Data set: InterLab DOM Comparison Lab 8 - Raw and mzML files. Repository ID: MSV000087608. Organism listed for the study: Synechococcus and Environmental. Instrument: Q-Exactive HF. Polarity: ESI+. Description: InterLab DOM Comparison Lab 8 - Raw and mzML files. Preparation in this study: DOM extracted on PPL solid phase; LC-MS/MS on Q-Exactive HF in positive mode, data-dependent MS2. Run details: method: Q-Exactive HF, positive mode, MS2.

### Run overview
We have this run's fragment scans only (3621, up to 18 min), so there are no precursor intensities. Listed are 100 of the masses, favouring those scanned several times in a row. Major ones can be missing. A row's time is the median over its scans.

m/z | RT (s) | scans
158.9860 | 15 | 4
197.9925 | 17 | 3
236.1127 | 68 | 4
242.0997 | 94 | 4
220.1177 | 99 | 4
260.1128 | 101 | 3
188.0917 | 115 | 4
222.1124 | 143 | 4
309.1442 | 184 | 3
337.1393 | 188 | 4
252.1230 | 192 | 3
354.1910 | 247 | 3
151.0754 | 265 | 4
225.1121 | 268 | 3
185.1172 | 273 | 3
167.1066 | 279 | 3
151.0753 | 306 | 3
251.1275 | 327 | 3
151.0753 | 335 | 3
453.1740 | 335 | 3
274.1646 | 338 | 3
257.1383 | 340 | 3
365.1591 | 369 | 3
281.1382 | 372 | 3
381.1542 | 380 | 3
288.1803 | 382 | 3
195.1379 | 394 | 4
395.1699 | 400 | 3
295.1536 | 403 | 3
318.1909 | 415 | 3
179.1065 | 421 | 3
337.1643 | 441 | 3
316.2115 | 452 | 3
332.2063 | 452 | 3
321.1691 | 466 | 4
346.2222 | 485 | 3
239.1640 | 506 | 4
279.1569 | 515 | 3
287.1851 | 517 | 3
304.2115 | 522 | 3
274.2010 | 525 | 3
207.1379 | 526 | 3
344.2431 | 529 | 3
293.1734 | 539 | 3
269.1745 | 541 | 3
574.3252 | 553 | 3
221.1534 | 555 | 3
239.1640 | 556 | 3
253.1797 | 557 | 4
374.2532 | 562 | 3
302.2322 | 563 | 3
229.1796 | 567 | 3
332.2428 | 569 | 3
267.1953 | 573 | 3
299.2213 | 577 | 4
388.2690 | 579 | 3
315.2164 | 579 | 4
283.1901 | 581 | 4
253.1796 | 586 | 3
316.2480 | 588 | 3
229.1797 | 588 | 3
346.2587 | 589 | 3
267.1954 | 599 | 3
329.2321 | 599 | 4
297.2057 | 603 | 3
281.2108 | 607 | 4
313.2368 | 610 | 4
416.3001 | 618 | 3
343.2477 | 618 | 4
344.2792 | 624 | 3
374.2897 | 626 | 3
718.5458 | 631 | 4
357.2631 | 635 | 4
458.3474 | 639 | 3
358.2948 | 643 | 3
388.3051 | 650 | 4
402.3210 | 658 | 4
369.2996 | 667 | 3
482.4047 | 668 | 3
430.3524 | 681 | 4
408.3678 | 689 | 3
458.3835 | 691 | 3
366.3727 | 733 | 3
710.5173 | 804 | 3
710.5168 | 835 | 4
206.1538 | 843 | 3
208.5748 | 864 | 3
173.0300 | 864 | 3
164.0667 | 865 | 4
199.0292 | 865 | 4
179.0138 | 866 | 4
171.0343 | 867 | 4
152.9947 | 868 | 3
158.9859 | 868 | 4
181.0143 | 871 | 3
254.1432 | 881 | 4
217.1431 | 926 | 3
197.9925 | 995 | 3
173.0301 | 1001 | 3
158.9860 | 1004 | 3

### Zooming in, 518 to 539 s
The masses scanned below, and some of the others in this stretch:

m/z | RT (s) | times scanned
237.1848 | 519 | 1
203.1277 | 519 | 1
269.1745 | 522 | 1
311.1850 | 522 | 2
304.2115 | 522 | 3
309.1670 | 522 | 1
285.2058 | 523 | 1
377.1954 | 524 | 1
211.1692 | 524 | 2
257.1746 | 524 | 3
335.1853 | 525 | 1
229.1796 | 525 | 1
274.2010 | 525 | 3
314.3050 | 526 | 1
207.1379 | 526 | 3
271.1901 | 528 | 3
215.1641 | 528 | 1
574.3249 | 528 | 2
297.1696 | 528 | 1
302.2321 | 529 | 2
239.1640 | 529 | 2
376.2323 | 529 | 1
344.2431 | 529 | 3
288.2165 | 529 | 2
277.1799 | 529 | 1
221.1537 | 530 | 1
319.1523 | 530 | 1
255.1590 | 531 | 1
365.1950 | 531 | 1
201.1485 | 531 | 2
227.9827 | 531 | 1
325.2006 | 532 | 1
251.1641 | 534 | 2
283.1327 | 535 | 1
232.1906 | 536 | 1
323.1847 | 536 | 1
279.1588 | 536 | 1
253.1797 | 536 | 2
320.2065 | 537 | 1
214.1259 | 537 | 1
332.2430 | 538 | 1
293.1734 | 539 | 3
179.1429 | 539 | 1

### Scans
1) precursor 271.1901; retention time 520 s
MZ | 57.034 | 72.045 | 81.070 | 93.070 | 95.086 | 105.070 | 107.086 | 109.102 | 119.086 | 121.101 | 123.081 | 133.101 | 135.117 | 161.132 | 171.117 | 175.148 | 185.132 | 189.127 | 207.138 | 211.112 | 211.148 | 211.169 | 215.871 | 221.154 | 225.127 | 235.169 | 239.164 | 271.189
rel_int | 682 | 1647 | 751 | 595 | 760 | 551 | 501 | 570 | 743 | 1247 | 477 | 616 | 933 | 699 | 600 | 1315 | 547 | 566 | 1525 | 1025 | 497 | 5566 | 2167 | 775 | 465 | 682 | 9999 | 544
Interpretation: C15H27O4+; most likely C15H26O4 as [M+H]+. No structure assigned.
Assigned peaks: m/z 271.189 C15H27O4+ precursor; m/z 239.164 C14H23O3+ loss of CH4O; m/z 235.169 C15H23O2+ loss of 2 H2O; m/z 221.154 C14H21O2+; m/z 211.169 C13H23O2+ loss of C2H4O2; m/z 207.138 C13H19O2+; m/z 189.127 C13H17O+; m/z 185.132 C14H17+; m/z 175.148 C13H19+; m/z 171.117 C13H15+; m/z 161.132 C12H17+; m/z 135.117 C10H15+ loss of C5H12O4; m/z 133.101 C10H13+; m/z 123.081 C8H11O+ loss of C7H16O3; m/z 121.101 C9H13+ loss of C6H14O4; m/z 119.086 C9H11+; m/z 109.102 C8H13+ loss of C7H14O4; m/z 107.086 C8H11+ loss of C7H16O4; m/z 105.070 C8H9+; m/z 95.086 C7H11+ loss of C8H16O4; m/z 93.070 C7H9+ loss of C8H18O4; m/z 81.070 C6H9+ loss of C9H18O4; m/z 57.034 C3H5O+

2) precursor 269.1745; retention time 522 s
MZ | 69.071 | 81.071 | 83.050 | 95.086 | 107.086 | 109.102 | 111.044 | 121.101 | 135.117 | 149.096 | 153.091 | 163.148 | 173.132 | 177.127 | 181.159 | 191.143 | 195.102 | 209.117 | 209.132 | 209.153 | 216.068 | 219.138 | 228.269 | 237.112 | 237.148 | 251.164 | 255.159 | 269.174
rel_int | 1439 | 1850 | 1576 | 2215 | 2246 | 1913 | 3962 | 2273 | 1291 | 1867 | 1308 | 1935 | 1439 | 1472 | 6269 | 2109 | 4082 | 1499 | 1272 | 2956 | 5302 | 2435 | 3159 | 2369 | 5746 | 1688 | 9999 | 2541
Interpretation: The ion is C15H25O4+.
Assigned peaks: m/z 269.174 C15H25O4+ precursor; m/z 255.159 C14H23O4+ loss of CH2; m/z 251.164 C15H23O3+ loss of H2O; m/z 237.148 C14H21O3+ loss of CH4O; m/z 219.138 C14H19O2+; m/z 209.153 C13H21O2+ loss of C2H4O2; m/z 209.117 C12H17O3+ loss of C3H8O; m/z 195.102 C11H15O3+ loss of C4H10O; m/z 191.143 C13H19O+ loss of C2H6O3; m/z 181.159 C12H21O+ loss of C3H4O3; m/z 177.127 C12H17O+ loss of C3H8O3; m/z 173.132 C13H17+; m/z 163.148 C12H19+ loss of C3H6O4; m/z 153.091 C9H13O2+ loss of C6H12O2; m/z 149.096 C10H13O+ loss of C5H12O3; m/z 135.117 C10H15+ loss of C5H10O4; m/z 121.101 C9H13+ loss of C6H12O4; m/z 111.044 C6H7O2+ loss of C9H18O2; m/z 109.102 C8H13+ loss of C7H12O4; m/z 107.086 C8H11+ loss of C7H14O4; m/z 95.086 C7H11+ loss of C8H14O4; m/z 83.050 C5H7O+ loss of C10H18O3; m/z 81.071 C6H9+ loss of C9H16O4; m/z 69.071 C5H9+

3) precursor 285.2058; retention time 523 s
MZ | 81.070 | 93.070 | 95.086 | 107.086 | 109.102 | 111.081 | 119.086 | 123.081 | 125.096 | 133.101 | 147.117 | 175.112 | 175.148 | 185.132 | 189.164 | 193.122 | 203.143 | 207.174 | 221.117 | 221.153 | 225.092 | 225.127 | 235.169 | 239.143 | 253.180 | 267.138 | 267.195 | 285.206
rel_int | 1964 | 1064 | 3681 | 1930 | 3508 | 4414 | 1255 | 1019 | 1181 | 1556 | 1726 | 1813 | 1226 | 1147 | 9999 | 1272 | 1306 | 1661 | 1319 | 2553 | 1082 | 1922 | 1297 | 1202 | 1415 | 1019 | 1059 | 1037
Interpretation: The ion is C16H29O4+.
Assigned peaks: m/z 285.206 C16H29O4+ precursor; m/z 253.180 C15H25O3+ loss of CH4O; m/z 235.169 C15H23O2+; m/z 221.153 C14H21O2+; m/z 207.174 C14H23O+ loss of C2H6O3; m/z 203.143 C14H19O+; m/z 189.164 C14H21+; m/z 185.132 C14H17+; m/z 175.148 C13H19+; m/z 147.117 C11H15+; m/z 133.101 C10H13+; m/z 125.096 C8H13O+ loss of C8H16O3; m/z 123.081 C8H11O+ loss of C8H18O3; m/z 119.086 C9H11+; m/z 111.081 C7H11O+ loss of C9H18O3; m/z 109.102 C8H13+ loss of C8H16O4; m/z 107.086 C8H11+ loss of C8H18O4; m/z 95.086 C7H11+ loss of C9H18O4; m/z 93.070 C7H9+ loss of C9H20O4; m/z 81.070 C6H9+

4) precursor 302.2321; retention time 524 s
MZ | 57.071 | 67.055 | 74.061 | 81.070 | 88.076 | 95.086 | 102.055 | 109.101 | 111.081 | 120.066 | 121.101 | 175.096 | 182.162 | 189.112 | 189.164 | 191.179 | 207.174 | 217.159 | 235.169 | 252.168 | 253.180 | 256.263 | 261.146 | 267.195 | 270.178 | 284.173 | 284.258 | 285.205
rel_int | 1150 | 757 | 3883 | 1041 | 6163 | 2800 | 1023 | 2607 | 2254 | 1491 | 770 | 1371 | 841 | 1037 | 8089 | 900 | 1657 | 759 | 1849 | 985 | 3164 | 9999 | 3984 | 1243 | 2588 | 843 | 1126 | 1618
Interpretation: The ion is C16H32NO4+.
Assigned peaks: m/z 267.195 C16H27O3+ loss of H2O + NH3; m/z 253.180 C15H25O3+; m/z 235.169 C15H23O2+; m/z 217.159 C15H21O+; m/z 207.174 C14H23O+; m/z 191.179 C14H23+; m/z 189.164 C14H21+; m/z 189.112 C9H17O4+ loss of C7H15N; m/z 175.096 C8H15O4+ loss of C8H17N; m/z 121.101 C9H13+; m/z 111.081 C7H11O+ loss of C9H21NO3; m/z 109.101 C8H13+ loss of C8H19NO4; m/z 95.086 C7H11+; m/z 81.070 C6H9+; m/z 67.055 C5H7+; m/z 57.071 C4H9+

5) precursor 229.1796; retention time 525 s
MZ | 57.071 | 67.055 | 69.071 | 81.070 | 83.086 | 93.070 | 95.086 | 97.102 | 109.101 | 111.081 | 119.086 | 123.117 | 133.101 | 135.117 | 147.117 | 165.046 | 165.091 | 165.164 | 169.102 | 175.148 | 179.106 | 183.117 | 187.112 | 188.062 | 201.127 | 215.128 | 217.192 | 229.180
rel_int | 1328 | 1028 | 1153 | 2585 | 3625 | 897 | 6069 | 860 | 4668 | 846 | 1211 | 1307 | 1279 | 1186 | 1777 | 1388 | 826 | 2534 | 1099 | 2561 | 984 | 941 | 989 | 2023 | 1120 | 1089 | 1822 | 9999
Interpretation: C13H25O3+; most likely C13H24O3 as [M+H]+. No structure assigned.
Ranked candidates for C13H24O3 [M+H]+: 15% 12-keto tridecanoic acid, CC(=O)CCCCCCCCCCC(=O)O; 85% none of these
Assigned peaks: m/z 229.180 C13H25O3+ precursor; m/z 175.148 C13H19+ loss of 3 H2O; m/z 165.164 C12H21+ loss of CH2O2 + H2O; m/z 147.117 C11H15+; m/z 135.117 C10H15+; m/z 133.101 C10H13+; m/z 123.117 C9H15+ loss of C4H10O3; m/z 119.086 C9H11+; m/z 111.081 C7H11O+ loss of C6H14O2; m/z 109.101 C8H13+ loss of C5H12O3; m/z 97.102 C7H13+ loss of C6H12O3; m/z 95.086 C7H11+ loss of C6H14O3; m/z 93.070 C7H9+; m/z 83.086 C6H11+ loss of C7H14O3; m/z 81.070 C6H9+ loss of C7H16O3; m/z 69.071 C5H9+ loss of C8H16O3; m/z 67.055 C5H7+ loss of C8H18O3; m/z 57.071 C4H9+ loss of C9H16O3

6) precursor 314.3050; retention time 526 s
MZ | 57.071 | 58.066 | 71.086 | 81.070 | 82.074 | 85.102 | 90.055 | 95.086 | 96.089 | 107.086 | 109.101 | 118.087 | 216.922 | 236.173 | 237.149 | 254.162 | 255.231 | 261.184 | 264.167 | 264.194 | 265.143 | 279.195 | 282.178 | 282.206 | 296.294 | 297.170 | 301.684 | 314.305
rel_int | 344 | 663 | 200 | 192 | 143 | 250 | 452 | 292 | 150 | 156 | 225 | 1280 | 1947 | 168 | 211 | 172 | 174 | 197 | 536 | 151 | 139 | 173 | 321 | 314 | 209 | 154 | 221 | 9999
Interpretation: Ion formula probably C19H40NO2+.

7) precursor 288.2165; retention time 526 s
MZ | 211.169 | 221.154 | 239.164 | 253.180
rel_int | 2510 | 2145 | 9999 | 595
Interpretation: Elutes with scan 1, and together they fit one molecule, C15H26O4, as [M+H]+ there and [M+NH4]+ here. That would make the ion C15H30NO4+.
Assigned peaks: m/z 253.180 C15H25O3+ loss of H2O + NH3; m/z 239.164 C14H23O3+; m/z 221.154 C14H21O2+; m/z 211.169 C13H23O2+ loss of C2H7NO2

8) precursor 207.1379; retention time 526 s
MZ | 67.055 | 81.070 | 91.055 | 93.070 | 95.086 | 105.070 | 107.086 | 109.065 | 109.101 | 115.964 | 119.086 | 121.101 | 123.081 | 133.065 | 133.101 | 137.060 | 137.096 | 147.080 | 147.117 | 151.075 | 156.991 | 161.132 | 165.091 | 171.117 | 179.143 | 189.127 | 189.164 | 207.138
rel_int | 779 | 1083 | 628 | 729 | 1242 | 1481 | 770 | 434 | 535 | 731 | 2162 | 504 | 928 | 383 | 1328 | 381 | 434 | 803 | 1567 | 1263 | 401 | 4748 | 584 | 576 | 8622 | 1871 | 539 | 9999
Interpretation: The ion is C13H19O2+.
Assigned peaks: m/z 207.138 C13H19O2+ precursor; m/z 189.127 C13H17O+ loss of H2O; m/z 179.143 C12H19O+ loss of CO; m/z 171.117 C13H15+ loss of 2 H2O; m/z 165.091 C10H13O2+ loss of C3H6; m/z 161.132 C12H17+ loss of CH2O2; m/z 151.075 C9H11O2+ loss of C4H8; m/z 147.117 C11H15+ loss of C2H4O2; m/z 147.080 C10H11O+ loss of C3H8O; m/z 137.096 C9H13O+ loss of C4H6O; m/z 137.060 C8H9O2+ loss of C5H10; m/z 133.101 C10H13+ loss of C3H6O2; m/z 133.065 C9H9O+ loss of C4H10O; m/z 123.081 C8H11O+ loss of C5H8O; m/z 121.101 C9H13+ loss of C4H6O2; m/z 119.086 C9H11+ loss of C4H8O2; m/z 109.101 C8H13+ loss of C5H6O2; m/z 109.065 C7H9O+ loss of C6H10O; m/z 107.086 C8H11+ loss of C5H8O2; m/z 105.070 C8H9+ loss of C5H10O2; m/z 95.086 C7H11+ loss of C6H8O2; m/z 93.070 C7H9+ loss of C6H10O2; m/z 91.055 C7H7+ loss of C6H12O2; m/z 81.070 C6H9+ loss of C7H10O2; m/z 67.055 C5H7+ loss of C8H12O2

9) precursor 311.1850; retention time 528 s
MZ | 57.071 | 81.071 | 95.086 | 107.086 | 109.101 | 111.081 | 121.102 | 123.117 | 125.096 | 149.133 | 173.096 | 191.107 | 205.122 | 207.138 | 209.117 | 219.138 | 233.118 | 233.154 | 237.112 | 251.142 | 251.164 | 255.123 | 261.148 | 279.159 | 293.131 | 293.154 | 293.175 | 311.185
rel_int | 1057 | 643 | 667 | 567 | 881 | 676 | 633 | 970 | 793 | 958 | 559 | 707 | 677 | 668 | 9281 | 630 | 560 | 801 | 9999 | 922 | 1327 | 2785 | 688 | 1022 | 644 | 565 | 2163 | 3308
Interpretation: The ion is C17H27O5+.
Assigned peaks: m/z 311.185 C17H27O5+ precursor; m/z 293.175 C17H25O4+ loss of H2O; m/z 279.159 C16H23O4+ loss of CH4O; m/z 261.148 C16H21O3+; m/z 255.123 C13H19O5+ loss of C4H8; m/z 251.164 C15H23O3+ loss of C2H4O2; m/z 237.112 C13H17O4+ loss of C4H10O; m/z 233.154 C15H21O2+ loss of C2H6O3; m/z 233.118 C14H17O3+; m/z 219.138 C14H19O2+ loss of C3H8O3; m/z 209.117 C12H17O3+ loss of C5H10O2; m/z 207.138 C13H19O2+ loss of C4H8O3; m/z 205.122 C13H17O2+ loss of C4H10O3; m/z 191.107 C12H15O2+ loss of C5H12O3; m/z 149.133 C11H17+ loss of C6H10O5; m/z 125.096 C8H13O+ loss of C9H14O4; m/z 123.117 C9H15+ loss of C8H12O5; m/z 121.102 C9H13+ loss of C8H14O5; m/z 111.081 C7H11O+; m/z 109.101 C8H13+; m/z 107.086 C8H11+; m/z 95.086 C7H11+; m/z 81.071 C6H9+; m/z 57.071 C4H9+

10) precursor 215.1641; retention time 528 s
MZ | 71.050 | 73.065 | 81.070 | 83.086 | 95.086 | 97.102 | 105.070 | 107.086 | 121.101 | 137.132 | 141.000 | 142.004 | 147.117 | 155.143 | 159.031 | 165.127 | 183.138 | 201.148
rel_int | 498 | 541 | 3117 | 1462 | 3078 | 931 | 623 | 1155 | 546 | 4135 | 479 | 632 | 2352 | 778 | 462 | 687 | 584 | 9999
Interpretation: C12H23O3+; most likely C12H22O3 as [M+H]+. No structure assigned.
Assigned peaks: m/z 201.148 C11H21O3+ loss of CH2; m/z 183.138 C11H19O2+ loss of CH4O; m/z 165.127 C11H17O+; m/z 155.143 C10H19O+ loss of C2H4O2; m/z 147.117 C11H15+; m/z 137.132 C10H17+ loss of C2H6O3; m/z 121.101 C9H13+; m/z 107.086 C8H11+; m/z 105.070 C8H9+; m/z 97.102 C7H13+ loss of C5H10O3; m/z 95.086 C7H11+ loss of C5H12O3; m/z 83.086 C6H11+ loss of C6H12O3; m/z 81.070 C6H9+ loss of C6H14O3; m/z 73.065 C4H9O+ loss of C8H14O2; m/z 71.050 C4H7O+ loss of C8H16O2

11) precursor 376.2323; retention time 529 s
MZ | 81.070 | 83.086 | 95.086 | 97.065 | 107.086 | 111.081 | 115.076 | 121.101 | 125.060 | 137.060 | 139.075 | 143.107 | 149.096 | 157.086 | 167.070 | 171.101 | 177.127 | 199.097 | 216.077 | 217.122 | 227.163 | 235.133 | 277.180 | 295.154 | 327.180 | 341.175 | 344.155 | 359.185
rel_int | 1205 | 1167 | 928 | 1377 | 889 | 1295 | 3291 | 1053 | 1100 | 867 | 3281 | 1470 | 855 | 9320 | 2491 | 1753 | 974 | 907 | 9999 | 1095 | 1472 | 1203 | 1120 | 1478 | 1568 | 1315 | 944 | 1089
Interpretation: C18H34NO7+; most likely C18H30O7 as [M+NH4]+. No structure assigned. A better scan would help confirm this.
Assigned peaks: m/z 327.180 C17H27O6+; m/z 295.154 C16H23O5+; m/z 277.180 C17H25O3+; m/z 199.097 C10H15O4+ loss of C8H19NO3; m/z 177.127 C12H17O+; m/z 171.101 C9H15O3+; m/z 167.070 C9H11O3+; m/z 157.086 C8H13O3+; m/z 149.096 C10H13O+; m/z 143.107 C8H15O2+; m/z 139.075 C8H11O2+; m/z 137.060 C8H9O2+; m/z 125.060 C7H9O2+; m/z 121.101 C9H13+; m/z 115.076 C6H11O2+; m/z 111.081 C7H11O+; m/z 107.086 C8H11+; m/z 97.065 C6H9O+; m/z 95.086 C7H11+; m/z 83.086 C6H11+; m/z 81.070 C6H9+

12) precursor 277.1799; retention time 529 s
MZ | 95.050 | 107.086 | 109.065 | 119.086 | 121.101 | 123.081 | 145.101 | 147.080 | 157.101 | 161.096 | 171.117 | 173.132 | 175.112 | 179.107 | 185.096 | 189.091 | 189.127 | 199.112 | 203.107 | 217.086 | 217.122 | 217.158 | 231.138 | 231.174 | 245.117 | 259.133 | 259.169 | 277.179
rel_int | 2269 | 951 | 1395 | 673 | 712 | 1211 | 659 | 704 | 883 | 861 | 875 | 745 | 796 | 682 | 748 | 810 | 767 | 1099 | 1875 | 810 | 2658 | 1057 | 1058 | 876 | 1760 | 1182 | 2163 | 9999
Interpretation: The ion is C17H25O3+.
Assigned peaks: m/z 277.179 C17H25O3+ precursor; m/z 259.169 C17H23O2+ loss of H2O; m/z 231.174 C16H23O+ loss of CH2O2; m/z 231.138 C15H19O2+ loss of C2H6O; m/z 217.158 C15H21O+ loss of C2H4O2; m/z 217.122 C14H17O2+ loss of C3H8O; m/z 203.107 C13H15O2+ loss of C4H10O; m/z 199.112 C14H15O+; m/z 189.127 C13H17O+ loss of C4H8O2; m/z 189.091 C12H13O2+ loss of C5H12O; m/z 179.107 C11H15O2+ loss of C6H10O; m/z 175.112 C12H15O+ loss of C5H10O2; m/z 173.132 C13H17+ loss of C4H8O3; m/z 171.117 C13H15+ loss of C4H10O3; m/z 161.096 C11H13O+ loss of C6H12O2; m/z 157.101 C12H13+ loss of C5H12O3; m/z 147.080 C10H11O+ loss of C7H14O2; m/z 145.101 C11H13+ loss of C6H12O3; m/z 123.081 C8H11O+ loss of C9H14O2; m/z 121.101 C9H13+ loss of C8H12O3; m/z 119.086 C9H11+ loss of C8H14O3; m/z 109.065 C7H9O+ loss of C10H16O2; m/z 107.086 C8H11+ loss of C9H14O3; m/z 95.050 C6H7O+ loss of C11H18O2

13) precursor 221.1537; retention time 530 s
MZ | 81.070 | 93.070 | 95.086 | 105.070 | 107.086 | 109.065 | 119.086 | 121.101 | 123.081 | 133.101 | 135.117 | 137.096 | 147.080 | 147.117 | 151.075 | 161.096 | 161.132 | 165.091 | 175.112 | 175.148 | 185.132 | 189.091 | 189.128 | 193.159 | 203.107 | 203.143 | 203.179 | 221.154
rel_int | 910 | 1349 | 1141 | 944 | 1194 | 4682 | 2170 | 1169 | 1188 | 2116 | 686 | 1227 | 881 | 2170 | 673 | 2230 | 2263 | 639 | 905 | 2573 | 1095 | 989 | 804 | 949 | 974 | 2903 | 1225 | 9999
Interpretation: The ion is C14H21O2+.
Assigned peaks: m/z 221.154 C14H21O2+ precursor; m/z 203.143 C14H19O+ loss of H2O; m/z 193.159 C13H21O+ loss of CO; m/z 189.128 C13H17O+ loss of CH4O; m/z 185.132 C14H17+ loss of 2 H2O; m/z 175.148 C13H19+ loss of CH2O2; m/z 175.112 C12H15O+ loss of C2H6O; m/z 165.091 C10H13O2+ loss of C4H8; m/z 161.132 C12H17+ loss of C2H4O2; m/z 161.096 C11H13O+ loss of C3H8O; m/z 151.075 C9H11O2+ loss of C5H10; m/z 147.117 C11H15+ loss of C3H6O2; m/z 147.080 C10H11O+ loss of C4H10O; m/z 137.096 C9H13O+ loss of C5H8O; m/z 135.117 C10H15+ loss of C4H6O2; m/z 133.101 C10H13+ loss of C4H8O2; m/z 123.081 C8H11O+ loss of C6H10O; m/z 121.101 C9H13+ loss of C5H8O2; m/z 119.086 C9H11+ loss of C5H10O2; m/z 109.065 C7H9O+ loss of C7H12O; m/z 107.086 C8H11+ loss of C6H10O2; m/z 105.070 C8H9+ loss of C6H12O2; m/z 95.086 C7H11+ loss of C7H10O2; m/z 93.070 C7H9+ loss of C7H12O2; m/z 81.070 C6H9+ loss of C8H12O2

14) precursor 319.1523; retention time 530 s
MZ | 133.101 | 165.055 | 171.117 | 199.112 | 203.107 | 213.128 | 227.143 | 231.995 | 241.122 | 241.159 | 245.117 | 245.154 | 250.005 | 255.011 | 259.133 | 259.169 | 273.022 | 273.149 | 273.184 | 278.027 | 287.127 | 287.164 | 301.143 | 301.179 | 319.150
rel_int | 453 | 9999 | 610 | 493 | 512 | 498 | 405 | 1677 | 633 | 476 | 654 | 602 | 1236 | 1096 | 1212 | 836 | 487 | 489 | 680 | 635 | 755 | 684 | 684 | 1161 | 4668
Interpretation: Ion formula probably C16H24NaO5+. This ion alone may not settle the call.
Assigned peaks: m/z 319.150 C16H24NaO5+ precursor; m/z 259.133 C16H19O3+; m/z 245.154 C16H21O2+; m/z 245.117 C15H17O3+; m/z 241.122 C16H17O2+; m/z 227.143 C16H19O+; m/z 213.128 C15H17O+; m/z 203.107 C13H15O2+; m/z 199.112 C14H15O+; m/z 171.117 C13H15+; m/z 165.055 C9H9O3+ loss of C7H15NaO2; m/z 133.101 C10H13+ loss of C6H11NaO5

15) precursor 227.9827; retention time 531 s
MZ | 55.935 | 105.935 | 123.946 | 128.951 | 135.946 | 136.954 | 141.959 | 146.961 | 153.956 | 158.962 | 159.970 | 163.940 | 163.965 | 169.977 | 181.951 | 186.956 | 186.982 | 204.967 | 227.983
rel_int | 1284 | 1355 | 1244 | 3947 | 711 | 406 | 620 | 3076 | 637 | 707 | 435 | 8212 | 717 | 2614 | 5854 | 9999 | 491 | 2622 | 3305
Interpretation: Likely inorganic or metal-containing ion.

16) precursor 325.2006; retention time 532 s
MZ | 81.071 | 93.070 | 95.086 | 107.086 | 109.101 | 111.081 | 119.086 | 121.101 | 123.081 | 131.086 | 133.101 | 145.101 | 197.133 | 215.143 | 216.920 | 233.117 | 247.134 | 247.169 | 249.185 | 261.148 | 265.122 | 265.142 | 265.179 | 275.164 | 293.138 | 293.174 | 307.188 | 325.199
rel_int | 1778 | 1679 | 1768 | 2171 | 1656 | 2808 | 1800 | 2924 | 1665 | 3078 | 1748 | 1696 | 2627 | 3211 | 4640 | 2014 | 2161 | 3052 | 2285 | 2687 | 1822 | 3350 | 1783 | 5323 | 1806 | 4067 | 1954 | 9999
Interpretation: C18H29O5+; most likely C18H28O5 as [M+H]+. No structure assigned.
Assigned peaks: m/z 325.199 C18H29O5+ precursor; m/z 275.164 C17H23O3+; m/z 261.148 C16H21O3+; m/z 249.185 C16H25O2+ loss of C2H4O3; m/z 247.169 C16H23O2+ loss of C2H6O3; m/z 247.134 C15H19O3+; m/z 215.143 C15H19O+; m/z 197.133 C15H17+; m/z 145.101 C11H13+ loss of C7H16O5; m/z 133.101 C10H13+ loss of C8H16O5; m/z 131.086 C10H11+ loss of C8H18O5; m/z 123.081 C8H11O+; m/z 121.101 C9H13+; m/z 119.086 C9H11+; m/z 111.081 C7H11O+; m/z 109.101 C8H13+; m/z 107.086 C8H11+; m/z 95.086 C7H11+; m/z 93.070 C7H9+; m/z 81.071 C6H9+

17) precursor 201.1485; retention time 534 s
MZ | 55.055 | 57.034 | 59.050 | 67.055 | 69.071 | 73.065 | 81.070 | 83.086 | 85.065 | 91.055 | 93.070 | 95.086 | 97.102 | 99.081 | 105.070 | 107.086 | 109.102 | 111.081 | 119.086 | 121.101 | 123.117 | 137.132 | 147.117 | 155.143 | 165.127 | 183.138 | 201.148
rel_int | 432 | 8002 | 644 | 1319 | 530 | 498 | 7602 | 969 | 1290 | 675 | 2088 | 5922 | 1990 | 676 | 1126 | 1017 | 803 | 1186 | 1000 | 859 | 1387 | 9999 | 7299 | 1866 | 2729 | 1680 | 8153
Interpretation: The ion is C11H21O3+. May be an in-source fragment.
Assigned peaks: m/z 201.148 C11H21O3+ precursor; m/z 183.138 C11H19O2+ loss of H2O; m/z 165.127 C11H17O+ loss of 2 H2O; m/z 155.143 C10H19O+ loss of CH2O2; m/z 147.117 C11H15+ loss of 3 H2O; m/z 137.132 C10H17+ loss of CH2O2 + H2O; m/z 123.117 C9H15+ loss of C2H6O3; m/z 121.101 C9H13+; m/z 119.086 C9H11+; m/z 111.081 C7H11O+ loss of C4H10O2; m/z 109.102 C8H13+ loss of C3H8O3; m/z 107.086 C8H11+; m/z 105.070 C8H9+; m/z 99.081 C6H11O+ loss of C5H10O2; m/z 97.102 C7H13+ loss of C4H8O3; m/z 95.086 C7H11+ loss of C4H10O3; m/z 93.070 C7H9+; m/z 91.055 C7H7+; m/z 85.065 C5H9O+ loss of C6H12O2; m/z 83.086 C6H11+ loss of C5H10O3; m/z 81.070 C6H9+ loss of C5H12O3; m/z 73.065 C4H9O+ loss of C7H12O2; m/z 69.071 C5H9+ loss of C6H12O3; m/z 67.055 C5H7+ loss of C6H14O3; m/z 59.050 C3H7O+ loss of C8H14O2; m/z 57.034 C3H5O+ loss of C8H16O2; m/z 55.055 C4H7+ loss of C7H14O3

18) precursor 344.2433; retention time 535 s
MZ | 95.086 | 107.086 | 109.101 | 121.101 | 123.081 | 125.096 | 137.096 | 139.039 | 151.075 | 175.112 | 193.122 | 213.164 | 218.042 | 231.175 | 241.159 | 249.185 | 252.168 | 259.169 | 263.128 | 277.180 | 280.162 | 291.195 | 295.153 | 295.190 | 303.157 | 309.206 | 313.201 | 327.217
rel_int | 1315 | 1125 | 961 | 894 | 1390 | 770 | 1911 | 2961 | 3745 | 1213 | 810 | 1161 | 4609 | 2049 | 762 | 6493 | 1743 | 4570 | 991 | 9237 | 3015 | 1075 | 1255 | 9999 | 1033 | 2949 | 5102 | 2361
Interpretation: The ion is C18H34NO5+.
Assigned peaks: m/z 327.217 C18H31O5+ loss of NH3; m/z 313.201 C17H29O5+ loss of CH5N; m/z 309.206 C18H29O4+ loss of H2O + NH3; m/z 295.190 C17H27O4+; m/z 277.180 C17H25O3+; m/z 259.169 C17H23O2+; m/z 249.185 C16H25O2+; m/z 241.159 C17H21O+; m/z 231.175 C16H23O+; m/z 213.164 C16H21+; m/z 175.112 C12H15O+; m/z 151.075 C9H11O2+; m/z 139.039 C7H7O3+; m/z 137.096 C9H13O+; m/z 125.096 C8H13O+; m/z 123.081 C8H11O+; m/z 121.101 C9H13+; m/z 109.101 C8H13+; m/z 107.086 C8H11+; m/z 95.086 C7H11+

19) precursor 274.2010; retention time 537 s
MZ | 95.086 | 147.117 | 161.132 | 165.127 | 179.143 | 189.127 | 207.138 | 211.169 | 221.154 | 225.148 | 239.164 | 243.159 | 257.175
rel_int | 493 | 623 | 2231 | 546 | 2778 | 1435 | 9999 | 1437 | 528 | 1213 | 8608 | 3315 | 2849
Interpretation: The ion is C14H28NO4+.
Assigned peaks: m/z 257.175 C14H25O4+ loss of NH3; m/z 243.159 C13H23O4+ loss of CH5N; m/z 239.164 C14H23O3+ loss of H2O + NH3; m/z 225.148 C13H21O3+; m/z 221.154 C14H21O2+ loss of 2 H2O + NH3; m/z 211.169 C13H23O2+ loss of CH5NO2; m/z 207.138 C13H19O2+; m/z 189.127 C13H17O+; m/z 179.143 C12H19O+; m/z 165.127 C11H17O+; m/z 161.132 C12H17+; m/z 147.117 C11H15+; m/z 95.086 C7H11+ loss of C7H17NO4

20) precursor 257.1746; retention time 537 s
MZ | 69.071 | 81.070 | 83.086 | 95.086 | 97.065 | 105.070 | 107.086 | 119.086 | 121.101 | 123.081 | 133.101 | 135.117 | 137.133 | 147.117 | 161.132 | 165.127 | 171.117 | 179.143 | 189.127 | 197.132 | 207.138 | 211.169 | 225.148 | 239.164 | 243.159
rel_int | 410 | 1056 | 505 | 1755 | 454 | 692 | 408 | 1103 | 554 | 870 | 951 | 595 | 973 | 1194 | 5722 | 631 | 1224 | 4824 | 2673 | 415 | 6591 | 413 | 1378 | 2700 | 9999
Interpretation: The ion is C14H25O4+.
Assigned peaks: m/z 243.159 C13H23O4+ loss of CH2; m/z 239.164 C14H23O3+ loss of H2O; m/z 225.148 C13H21O3+ loss of CH4O; m/z 211.169 C13H23O2+ loss of CH2O2; m/z 207.138 C13H19O2+; m/z 189.127 C13H17O+; m/z 179.143 C12H19O+ loss of C2H6O3; m/z 171.117 C13H15+; m/z 165.127 C11H17O+ loss of C3H8O3; m/z 161.132 C12H17+; m/z 147.117 C11H15+; m/z 137.133 C10H17+ loss of C4H8O4; m/z 135.117 C10H15+ loss of C4H10O4; m/z 133.101 C10H13+; m/z 123.081 C8H11O+ loss of C6H14O3; m/z 121.101 C9H13+ loss of C5H12O4; m/z 119.086 C9H11+; m/z 107.086 C8H11+ loss of C6H14O4; m/z 105.070 C8H9+; m/z 97.065 C6H9O+ loss of C8H16O3; m/z 95.086 C7H11+ loss of C7H14O4; m/z 83.086 C6H11+ loss of C8H14O4; m/z 81.070 C6H9+ loss of C8H16O4; m/z 69.071 C5H9+ loss of C9H16O4

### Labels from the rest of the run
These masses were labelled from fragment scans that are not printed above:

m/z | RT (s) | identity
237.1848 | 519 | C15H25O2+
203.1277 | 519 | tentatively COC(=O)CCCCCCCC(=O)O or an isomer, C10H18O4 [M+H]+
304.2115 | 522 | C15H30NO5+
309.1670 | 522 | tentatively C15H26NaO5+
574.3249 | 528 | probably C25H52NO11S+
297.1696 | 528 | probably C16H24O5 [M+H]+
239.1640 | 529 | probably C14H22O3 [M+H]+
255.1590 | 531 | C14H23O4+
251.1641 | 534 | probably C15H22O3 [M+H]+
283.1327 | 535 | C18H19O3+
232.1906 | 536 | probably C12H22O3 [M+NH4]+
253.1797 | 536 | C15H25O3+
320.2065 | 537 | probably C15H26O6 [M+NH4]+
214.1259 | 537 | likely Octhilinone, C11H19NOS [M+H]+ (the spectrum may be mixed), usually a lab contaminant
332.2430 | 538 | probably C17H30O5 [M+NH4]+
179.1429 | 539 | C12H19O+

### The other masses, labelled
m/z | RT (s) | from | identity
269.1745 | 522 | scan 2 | C15H25O4+
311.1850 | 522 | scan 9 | C17H27O5+
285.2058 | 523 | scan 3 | C16H29O4+
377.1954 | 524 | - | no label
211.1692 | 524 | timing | probably [M+H-H2O]+ of the molecule that gives 229.1796 (C13H24O3)
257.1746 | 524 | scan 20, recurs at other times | C14H25O4+ (perhaps background, or a peak's tail)
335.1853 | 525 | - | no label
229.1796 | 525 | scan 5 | probably C13H24O3 [M+H]+
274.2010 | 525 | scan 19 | C14H28NO4+
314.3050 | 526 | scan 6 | tentatively C19H40NO2+
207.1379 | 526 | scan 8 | C13H19O2+
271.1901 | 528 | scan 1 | probably C15H26O4 [M+H]+
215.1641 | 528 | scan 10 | probably C12H22O3 [M+H]+
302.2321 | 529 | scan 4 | C16H32NO4+
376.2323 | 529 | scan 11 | probably C18H30O7 [M+NH4]+
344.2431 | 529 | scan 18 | C18H34NO5+
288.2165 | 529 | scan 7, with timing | probably [M+NH4]+ of the molecule that gives 271.1901 (C15H26O4)
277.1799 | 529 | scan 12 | C17H25O3+
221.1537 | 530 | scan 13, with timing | probably [M+H-H2O]+ of the molecule that gives 239.1640 (C14H22O3)
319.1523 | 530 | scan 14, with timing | probably [M+Na]+ of the molecule that gives 297.1696 (C16H24O5)
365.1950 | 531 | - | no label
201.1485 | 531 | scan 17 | C11H21O3+
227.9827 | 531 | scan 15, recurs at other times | probably an inorganic or metal-containing ion (perhaps background, or a peak's tail)
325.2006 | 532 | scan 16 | probably C18H28O5 [M+H]+
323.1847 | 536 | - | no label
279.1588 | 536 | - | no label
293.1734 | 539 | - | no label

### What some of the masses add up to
- At 525 s, 2 masses probably come from one molecule, C13H24O3: 229.1796 [M+H]+ and 211.1692 [M+H-H2O]+.
- At 528 s, 2 masses probably come from one molecule, C15H26O4: 271.1901 [M+H]+ and 288.2165 [M+NH4]+.
- At 528 s, 2 masses probably come from one molecule, C16H24O5: 297.1696 [M+H]+ and 319.1523 [M+Na]+.
- At 529 s, 2 masses probably come from one molecule, C14H22O3: 239.1640 [M+H]+ and 221.1537 [M+H-H2O]+.